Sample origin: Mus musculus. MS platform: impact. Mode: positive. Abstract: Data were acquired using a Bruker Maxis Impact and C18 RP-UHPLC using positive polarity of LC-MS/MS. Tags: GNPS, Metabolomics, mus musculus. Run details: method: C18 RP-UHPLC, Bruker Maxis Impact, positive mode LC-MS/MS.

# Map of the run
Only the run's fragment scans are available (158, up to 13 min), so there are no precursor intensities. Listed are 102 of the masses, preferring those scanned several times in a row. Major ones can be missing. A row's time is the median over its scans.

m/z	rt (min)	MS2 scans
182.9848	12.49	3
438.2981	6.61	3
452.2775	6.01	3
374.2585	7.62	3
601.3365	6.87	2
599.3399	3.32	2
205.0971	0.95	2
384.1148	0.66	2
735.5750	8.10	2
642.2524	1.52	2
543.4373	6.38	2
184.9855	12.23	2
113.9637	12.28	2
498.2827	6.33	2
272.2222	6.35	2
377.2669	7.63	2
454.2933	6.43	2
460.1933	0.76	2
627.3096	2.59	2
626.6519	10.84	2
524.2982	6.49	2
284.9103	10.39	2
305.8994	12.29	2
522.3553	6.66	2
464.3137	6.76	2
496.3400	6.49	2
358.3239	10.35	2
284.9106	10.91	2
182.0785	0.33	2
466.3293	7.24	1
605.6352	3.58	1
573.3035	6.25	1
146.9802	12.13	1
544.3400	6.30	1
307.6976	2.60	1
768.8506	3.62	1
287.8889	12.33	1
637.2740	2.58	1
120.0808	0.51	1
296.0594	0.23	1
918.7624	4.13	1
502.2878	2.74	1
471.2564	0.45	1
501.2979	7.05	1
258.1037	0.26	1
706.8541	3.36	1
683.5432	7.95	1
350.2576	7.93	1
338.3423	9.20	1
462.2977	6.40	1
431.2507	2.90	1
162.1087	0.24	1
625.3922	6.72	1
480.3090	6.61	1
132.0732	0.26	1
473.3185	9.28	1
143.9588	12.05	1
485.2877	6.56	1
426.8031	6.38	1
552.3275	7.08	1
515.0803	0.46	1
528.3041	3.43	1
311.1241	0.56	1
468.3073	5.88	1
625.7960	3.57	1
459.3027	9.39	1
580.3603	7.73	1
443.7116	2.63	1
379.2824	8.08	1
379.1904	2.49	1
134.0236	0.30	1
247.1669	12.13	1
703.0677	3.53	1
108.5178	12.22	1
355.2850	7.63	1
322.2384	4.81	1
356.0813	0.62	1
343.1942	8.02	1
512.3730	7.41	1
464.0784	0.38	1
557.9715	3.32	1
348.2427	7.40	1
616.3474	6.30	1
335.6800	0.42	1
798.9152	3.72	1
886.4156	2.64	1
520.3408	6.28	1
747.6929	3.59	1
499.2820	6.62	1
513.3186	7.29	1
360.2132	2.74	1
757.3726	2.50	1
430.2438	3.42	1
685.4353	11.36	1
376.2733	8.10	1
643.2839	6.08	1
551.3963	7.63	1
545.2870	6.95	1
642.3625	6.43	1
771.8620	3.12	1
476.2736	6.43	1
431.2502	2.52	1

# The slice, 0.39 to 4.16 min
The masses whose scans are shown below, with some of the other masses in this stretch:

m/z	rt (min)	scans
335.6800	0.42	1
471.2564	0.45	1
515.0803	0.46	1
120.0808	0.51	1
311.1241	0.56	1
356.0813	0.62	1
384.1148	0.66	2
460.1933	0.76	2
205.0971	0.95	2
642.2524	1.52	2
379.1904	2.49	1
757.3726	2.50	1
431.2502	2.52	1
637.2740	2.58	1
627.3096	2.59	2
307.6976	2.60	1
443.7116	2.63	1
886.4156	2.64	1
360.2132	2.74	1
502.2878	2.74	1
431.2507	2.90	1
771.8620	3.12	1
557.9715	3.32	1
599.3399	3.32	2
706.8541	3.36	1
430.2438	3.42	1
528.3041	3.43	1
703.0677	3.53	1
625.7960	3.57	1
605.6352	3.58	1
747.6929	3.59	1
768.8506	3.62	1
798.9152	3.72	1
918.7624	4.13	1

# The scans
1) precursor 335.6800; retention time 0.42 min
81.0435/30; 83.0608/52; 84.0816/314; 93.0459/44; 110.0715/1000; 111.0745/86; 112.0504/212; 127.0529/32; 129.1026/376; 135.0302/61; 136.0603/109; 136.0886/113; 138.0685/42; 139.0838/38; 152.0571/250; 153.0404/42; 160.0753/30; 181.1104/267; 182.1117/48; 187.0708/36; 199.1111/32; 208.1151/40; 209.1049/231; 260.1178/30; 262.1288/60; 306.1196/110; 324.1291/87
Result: Fragments with one fitting formula: 135.0302 C5H3N4O+, 129.1026 C6H13N2O+, 112.0504 C4H6N3O+, 110.0715 C5H8N3+, 83.0608 C4H7N2+. No confident formula. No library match.

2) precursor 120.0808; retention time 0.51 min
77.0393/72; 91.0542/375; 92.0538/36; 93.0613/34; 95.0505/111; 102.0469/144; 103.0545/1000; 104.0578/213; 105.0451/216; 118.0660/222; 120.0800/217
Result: The ion is C8H10N+.
Peaks:
- 77.0393 = C6H5+ (C2H5N lost)
- 91.0542 = C7H7+ (CH3N lost)
- 102.0469 = C8H6+•
- 103.0545 = C8H7+ (NH3 lost)
- 120.0800 = precursor

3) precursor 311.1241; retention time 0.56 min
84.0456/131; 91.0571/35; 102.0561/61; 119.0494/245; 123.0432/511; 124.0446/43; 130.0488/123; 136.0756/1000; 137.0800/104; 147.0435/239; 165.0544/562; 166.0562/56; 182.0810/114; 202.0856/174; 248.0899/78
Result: Level 2: Glutamyltyrosine | C14H18N2O6 | [M+H]+ | NC(CCC(=O)NC(Cc1ccc(O)cc1)C(=O)O)C(=O)O.
Peaks:
- 119.0494 = C8H7O+
- 123.0432 = C7H7O2+
- 130.0488 = C5H8NO3+ (piece *C(=O)CCC(N)C(=O)O)
- 136.0756 = C8H10NO+ tyrosine immonium
- 147.0435 = C9H7O2+
- 165.0544 = C9H9O3+ (piece *C(Cc1ccc(O)cc1)C(=O)O)
- 182.0810 = C9H12NO3+ (piece *NC(Cc1ccc(O)cc1)C(=O)O)
- 202.0856 = C12H12NO2+

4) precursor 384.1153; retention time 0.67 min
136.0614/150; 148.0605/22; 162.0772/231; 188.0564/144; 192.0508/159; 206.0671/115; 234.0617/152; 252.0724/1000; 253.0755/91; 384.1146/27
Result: [M+H]+, C14H17N5O8, O=C(O)CC(Nc1ncnc2c1ncn2C1OC(CO)C(O)C1O)C(=O)O, S-N6-succinyladenosine [level 2] No standard was run, so an isomer is possible.
Peaks:
- 136.0614 = C5H6N5+ protonated adenine
- 148.0605 = C5H10NO4+
- 162.0772 = C7H8N5+
- 188.0564 = C8H6N5O+
- 206.0671 = C8H8N5O2+
- 234.0617 = C9H8N5O3+
- 252.0724 = C9H10N5O4+ (piece *n1cnc2c(NC(CC(=O)O)C(=O)O)ncnc21)
- 384.1146 = precursor

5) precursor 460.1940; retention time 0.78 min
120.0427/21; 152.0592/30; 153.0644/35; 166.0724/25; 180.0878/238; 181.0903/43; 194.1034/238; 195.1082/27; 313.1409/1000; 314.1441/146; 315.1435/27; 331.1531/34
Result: Best structure, with high confidence: 5-methyltetrahydrofolic acid, CN1c2c(nc(N)[nH]c2=O)NCC1CNc1ccc(C(=O)NC(CCC(=O)O)C(=O)O)cc1 (C20H25N7O6, [M+H]+). Likely class: Pteridines and derivatives.
Peaks:
- 180.0878 = C7H10N5O+ (piece *C1CNc2nc(N)[nH]c(=O)c2N1C)
- 194.1034 = C8H12N5O+ (piece *CC1CNc2nc(N)[nH]c(=O)c2N1C)
- 313.1409 = C15H17N6O2+ (piece *C(=O)c1ccc(NCC2CNc3nc(N)[nH]c(=O)c3N2C)cc1)
Possible structures for C20H25N7O6 [M+H]+ (probability):
- 5-methyltetrahydrofolic acid, CN1c2c(nc(N)[nH]c2=O)NCC1CNc1ccc(C(=O)NC(CCC(=O)O)C(=O)O)cc1, p=94%
- not listed, p=6%

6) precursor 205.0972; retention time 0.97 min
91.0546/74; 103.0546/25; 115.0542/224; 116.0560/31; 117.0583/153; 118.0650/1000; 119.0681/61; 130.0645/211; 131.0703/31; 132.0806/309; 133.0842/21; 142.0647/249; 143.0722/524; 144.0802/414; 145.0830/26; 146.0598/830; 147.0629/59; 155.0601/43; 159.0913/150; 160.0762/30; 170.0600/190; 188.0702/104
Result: Tryptophan, C11H12N2O2, [M+H]+, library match (level 2). SMILES O=C(O)C(N)Cc1c[nH]c2ccccc12.
Peaks:
- 91.0546 = C7H7+
- 115.0542 = C9H7+ (C2H6N2O2 lost)
- 118.0650 = C8H8N+ (piece *c1c[nH]c2ccccc12)
- 130.0645 = C9H8N+ indolylmethyl (quinolinium)
- 132.0806 = C9H10N+ (piece *Cc1c[nH]c2ccccc12)
- 142.0647 = C10H8N+ (CH5NO2 lost)
- 143.0722 = C10H9N+•
- 144.0802 = C10H10N+ (CH3NO2 lost)
- 146.0598 = C9H8NO+ (C2H5NO lost)
- 159.0913 = C10H11N2+ tryptophan immonium
- 170.0600 = C11H8NO+ (H2O + NH3 lost)
- 188.0702 = C11H10NO2+ (NH3 lost)

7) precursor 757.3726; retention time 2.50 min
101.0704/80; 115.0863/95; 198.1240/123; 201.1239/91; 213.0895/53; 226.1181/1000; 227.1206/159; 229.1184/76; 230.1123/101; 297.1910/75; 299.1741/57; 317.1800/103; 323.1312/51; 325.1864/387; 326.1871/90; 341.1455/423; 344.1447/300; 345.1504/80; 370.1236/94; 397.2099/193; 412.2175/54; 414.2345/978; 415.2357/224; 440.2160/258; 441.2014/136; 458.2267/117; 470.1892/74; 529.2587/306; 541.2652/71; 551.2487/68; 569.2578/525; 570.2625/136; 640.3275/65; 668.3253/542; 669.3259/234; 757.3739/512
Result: Fragments with one fitting formula: 115.0863 C5H11N2O+, 101.0704 C4H9N2O+. No confident formula. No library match.

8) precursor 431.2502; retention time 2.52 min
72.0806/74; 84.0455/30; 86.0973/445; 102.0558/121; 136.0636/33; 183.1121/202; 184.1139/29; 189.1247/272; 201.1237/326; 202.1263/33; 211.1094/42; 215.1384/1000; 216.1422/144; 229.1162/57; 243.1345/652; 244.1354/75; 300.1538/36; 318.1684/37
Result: C19H35N4O7+; most likely C19H34N4O7 as [M+H]+. No structure assigned.
Peaks:
- 72.0806 = C4H10N+
- 86.0973 = C5H12N+
- 102.0558 = C4H8NO2+
- 183.1121 = C9H15N2O2+
- 201.1237 = C9H17N2O3+
- 215.1384 = C10H19N2O3+
- 243.1345 = C11H19N2O4+

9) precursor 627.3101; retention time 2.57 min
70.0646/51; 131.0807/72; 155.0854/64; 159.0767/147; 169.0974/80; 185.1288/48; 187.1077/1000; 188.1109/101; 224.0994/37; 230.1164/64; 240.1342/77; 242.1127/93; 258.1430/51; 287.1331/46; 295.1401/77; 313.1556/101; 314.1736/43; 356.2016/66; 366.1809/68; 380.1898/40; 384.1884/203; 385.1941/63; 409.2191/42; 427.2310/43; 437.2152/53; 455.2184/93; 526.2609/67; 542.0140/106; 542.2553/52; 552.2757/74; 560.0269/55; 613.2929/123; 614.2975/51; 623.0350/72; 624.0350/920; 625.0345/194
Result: Fragments with one fitting formula: 169.0974 C8H13N2O2+, 159.0767 C6H11N2O3+, 155.0854 C12H11+, 70.0646 C4H8N+. No confident formula. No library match.

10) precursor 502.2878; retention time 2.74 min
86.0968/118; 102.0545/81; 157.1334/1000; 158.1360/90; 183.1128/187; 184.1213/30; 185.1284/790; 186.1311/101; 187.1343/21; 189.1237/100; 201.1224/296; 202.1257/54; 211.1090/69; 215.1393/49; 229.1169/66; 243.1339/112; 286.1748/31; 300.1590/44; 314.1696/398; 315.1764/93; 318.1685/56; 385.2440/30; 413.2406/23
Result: C22H40N5O8+; most likely C22H39N5O8 as [M+H]+. No structure assigned.
Peaks:
- 86.0968 = C5H12N+
- 102.0545 = C4H8NO2+
- 157.1334 = C8H17N2O+
- 183.1128 = C9H15N2O2+
- 185.1284 = C9H17N2O2+
- 189.1237 = C8H17N2O3+
- 201.1224 = C9H17N2O3+
- 215.1393 = C10H19N2O3+
- 243.1339 = C11H19N2O4+
- 314.1696 = C14H24N3O5+
- 315.1764 = C11H27N2O8+

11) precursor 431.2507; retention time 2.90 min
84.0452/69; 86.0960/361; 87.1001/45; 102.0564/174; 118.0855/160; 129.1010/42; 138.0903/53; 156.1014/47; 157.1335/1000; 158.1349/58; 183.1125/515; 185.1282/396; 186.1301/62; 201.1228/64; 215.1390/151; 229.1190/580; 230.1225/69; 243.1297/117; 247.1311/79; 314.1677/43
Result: C19H35N4O7+; most likely C19H34N4O7 as [M+H]+. No structure assigned.
Peaks:
- 84.0452 = C4H6NO+
- 86.0960 = C5H12N+
- 118.0855 = C5H12NO2+
- 156.1014 = C8H14NO2+
- 157.1335 = C8H17N2O+
- 183.1125 = C9H15N2O2+
- 185.1282 = C9H17N2O2+
- 201.1228 = C9H17N2O3+
- 215.1390 = C10H19N2O3+
- 229.1190 = C10H17N2O4+
- 243.1297 = C6H19N4O6+

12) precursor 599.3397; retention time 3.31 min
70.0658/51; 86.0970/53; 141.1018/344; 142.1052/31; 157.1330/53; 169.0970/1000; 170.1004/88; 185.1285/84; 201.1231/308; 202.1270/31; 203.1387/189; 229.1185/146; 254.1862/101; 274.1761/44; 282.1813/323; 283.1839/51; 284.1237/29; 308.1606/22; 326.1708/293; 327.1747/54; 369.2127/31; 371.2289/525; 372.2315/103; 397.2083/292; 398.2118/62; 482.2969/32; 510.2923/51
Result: C27H47N6O9+; most likely C27H46N6O9 as [M+H]+. No structure assigned.
Peaks:
- 70.0658 = C4H8N+
- 86.0970 = C5H12N+
- 141.1018 = C7H13N2O+
- 157.1330 = C8H17N2O+
- 169.0970 = C8H13N2O2+
- 185.1285 = C9H17N2O2+
- 201.1231 = C9H17N2O3+
- 203.1387 = C9H19N2O3+
- 254.1862 = C13H24N3O2+
- 274.1761 = C12H24N3O4+
- 282.1813 = C14H24N3O3+
- 326.1708 = C15H24N3O5+
- 371.2289 = C17H31N4O5+
- 397.2083 = C18H29N4O6+
- 510.2923 = C24H40N5O7+ (C3H7NO2 lost)

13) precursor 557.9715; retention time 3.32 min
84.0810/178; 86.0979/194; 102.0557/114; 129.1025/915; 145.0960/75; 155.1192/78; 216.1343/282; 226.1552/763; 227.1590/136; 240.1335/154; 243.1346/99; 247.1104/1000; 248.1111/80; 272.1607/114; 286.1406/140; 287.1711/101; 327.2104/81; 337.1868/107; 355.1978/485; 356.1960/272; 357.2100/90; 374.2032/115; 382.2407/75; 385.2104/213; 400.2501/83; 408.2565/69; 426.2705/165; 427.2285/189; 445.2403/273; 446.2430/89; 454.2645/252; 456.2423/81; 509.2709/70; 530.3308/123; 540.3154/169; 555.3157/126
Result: Fragments with one fitting formula: 129.1025 C6H13N2O+, 84.0810 C5H10N+. No confident formula. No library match.

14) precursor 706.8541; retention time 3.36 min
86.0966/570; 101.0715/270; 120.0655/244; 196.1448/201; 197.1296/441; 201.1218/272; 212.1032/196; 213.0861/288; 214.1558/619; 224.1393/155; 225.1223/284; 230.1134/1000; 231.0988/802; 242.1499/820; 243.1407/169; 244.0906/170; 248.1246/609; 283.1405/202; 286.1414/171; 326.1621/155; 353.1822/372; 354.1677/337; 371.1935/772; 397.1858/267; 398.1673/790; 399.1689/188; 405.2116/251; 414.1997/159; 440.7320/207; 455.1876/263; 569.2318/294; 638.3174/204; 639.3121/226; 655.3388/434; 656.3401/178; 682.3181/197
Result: Fragments with one fitting formula: 120.0655 C4H10NO3+, 86.0966 C5H12N+. No confident formula. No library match.

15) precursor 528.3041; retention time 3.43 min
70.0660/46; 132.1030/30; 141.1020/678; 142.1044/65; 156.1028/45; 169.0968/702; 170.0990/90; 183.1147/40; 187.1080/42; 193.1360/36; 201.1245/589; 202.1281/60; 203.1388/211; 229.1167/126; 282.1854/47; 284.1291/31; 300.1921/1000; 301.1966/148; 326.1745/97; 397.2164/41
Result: Fragments with one fitting formula: 169.0968 C8H13N2O2+, 141.1020 C7H13N2O+. No confident formula. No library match.

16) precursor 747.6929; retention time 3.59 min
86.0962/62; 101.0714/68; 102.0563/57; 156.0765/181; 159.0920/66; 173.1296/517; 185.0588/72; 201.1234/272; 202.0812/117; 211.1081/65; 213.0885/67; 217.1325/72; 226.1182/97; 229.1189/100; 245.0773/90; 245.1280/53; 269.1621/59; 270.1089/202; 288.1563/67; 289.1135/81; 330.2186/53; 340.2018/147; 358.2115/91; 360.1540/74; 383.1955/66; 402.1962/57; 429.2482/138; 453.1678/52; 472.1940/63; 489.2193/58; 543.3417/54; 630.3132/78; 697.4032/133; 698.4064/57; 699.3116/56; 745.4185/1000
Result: Fragments with one fitting formula: 159.0920 C10H11N2+, 156.0765 C6H10N3O2+, 101.0714 C4H9N2O+, 86.0962 C5H12N+. No confident formula. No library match.

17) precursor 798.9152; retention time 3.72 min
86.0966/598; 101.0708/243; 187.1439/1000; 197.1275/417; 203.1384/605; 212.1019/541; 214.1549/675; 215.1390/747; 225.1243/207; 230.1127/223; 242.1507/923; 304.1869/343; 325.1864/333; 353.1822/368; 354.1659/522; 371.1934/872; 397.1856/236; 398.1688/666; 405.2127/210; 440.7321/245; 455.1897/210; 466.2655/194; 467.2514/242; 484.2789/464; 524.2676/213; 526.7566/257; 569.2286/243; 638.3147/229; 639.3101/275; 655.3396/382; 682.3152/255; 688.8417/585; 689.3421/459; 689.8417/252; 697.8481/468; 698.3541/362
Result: Fragments with one fitting formula: 101.0708 C4H9N2O+, 86.0966 C5H12N+. No confident formula. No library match.

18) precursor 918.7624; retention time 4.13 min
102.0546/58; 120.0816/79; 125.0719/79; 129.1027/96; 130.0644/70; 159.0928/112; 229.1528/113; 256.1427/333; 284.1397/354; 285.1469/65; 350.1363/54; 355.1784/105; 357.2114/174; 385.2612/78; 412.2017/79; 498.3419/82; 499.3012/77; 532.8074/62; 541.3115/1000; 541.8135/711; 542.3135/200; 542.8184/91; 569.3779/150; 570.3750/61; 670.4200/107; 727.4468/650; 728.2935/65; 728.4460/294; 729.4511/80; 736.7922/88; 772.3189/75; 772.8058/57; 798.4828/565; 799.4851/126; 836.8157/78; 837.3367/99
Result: Fragments with one fitting formula: 129.1027 C6H13N2O+, 102.0546 C4H8NO2+. No confident formula. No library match.

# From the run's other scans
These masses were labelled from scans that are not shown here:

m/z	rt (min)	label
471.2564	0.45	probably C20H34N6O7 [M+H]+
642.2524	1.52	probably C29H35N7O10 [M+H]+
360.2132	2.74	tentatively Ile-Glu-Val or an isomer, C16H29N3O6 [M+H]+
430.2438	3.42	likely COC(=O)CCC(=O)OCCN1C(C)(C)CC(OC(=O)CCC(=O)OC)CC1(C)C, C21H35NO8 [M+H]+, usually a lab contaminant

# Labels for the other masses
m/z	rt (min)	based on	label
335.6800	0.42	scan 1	unknown
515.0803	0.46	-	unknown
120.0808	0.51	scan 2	C8H10N+
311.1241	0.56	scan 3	putatively Glutamyltyrosine, C14H18N2O6 [M+H]+
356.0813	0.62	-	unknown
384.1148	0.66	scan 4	putatively S-N6-succinyladenosine, C14H17N5O8 [M+H]+
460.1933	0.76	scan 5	5-methyltetrahydrofolic acid, C20H25N7O6 [M+H]+
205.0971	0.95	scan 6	putatively Tryptophan, C11H12N2O2 [M+H]+
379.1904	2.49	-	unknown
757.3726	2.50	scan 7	unknown
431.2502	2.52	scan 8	probably C19H34N4O7 [M+H]+
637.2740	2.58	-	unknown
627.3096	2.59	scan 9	unknown
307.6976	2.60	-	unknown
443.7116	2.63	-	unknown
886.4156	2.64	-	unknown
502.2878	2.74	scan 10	probably C22H39N5O8 [M+H]+
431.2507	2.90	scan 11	probably C19H34N4O7 [M+H]+
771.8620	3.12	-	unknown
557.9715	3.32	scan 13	unknown
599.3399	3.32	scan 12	probably C27H46N6O9 [M+H]+
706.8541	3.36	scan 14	unknown
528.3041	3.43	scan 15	unknown
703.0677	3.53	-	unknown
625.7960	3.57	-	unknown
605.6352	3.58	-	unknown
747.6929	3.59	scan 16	unknown
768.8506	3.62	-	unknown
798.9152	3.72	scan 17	unknown
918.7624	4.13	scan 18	unknown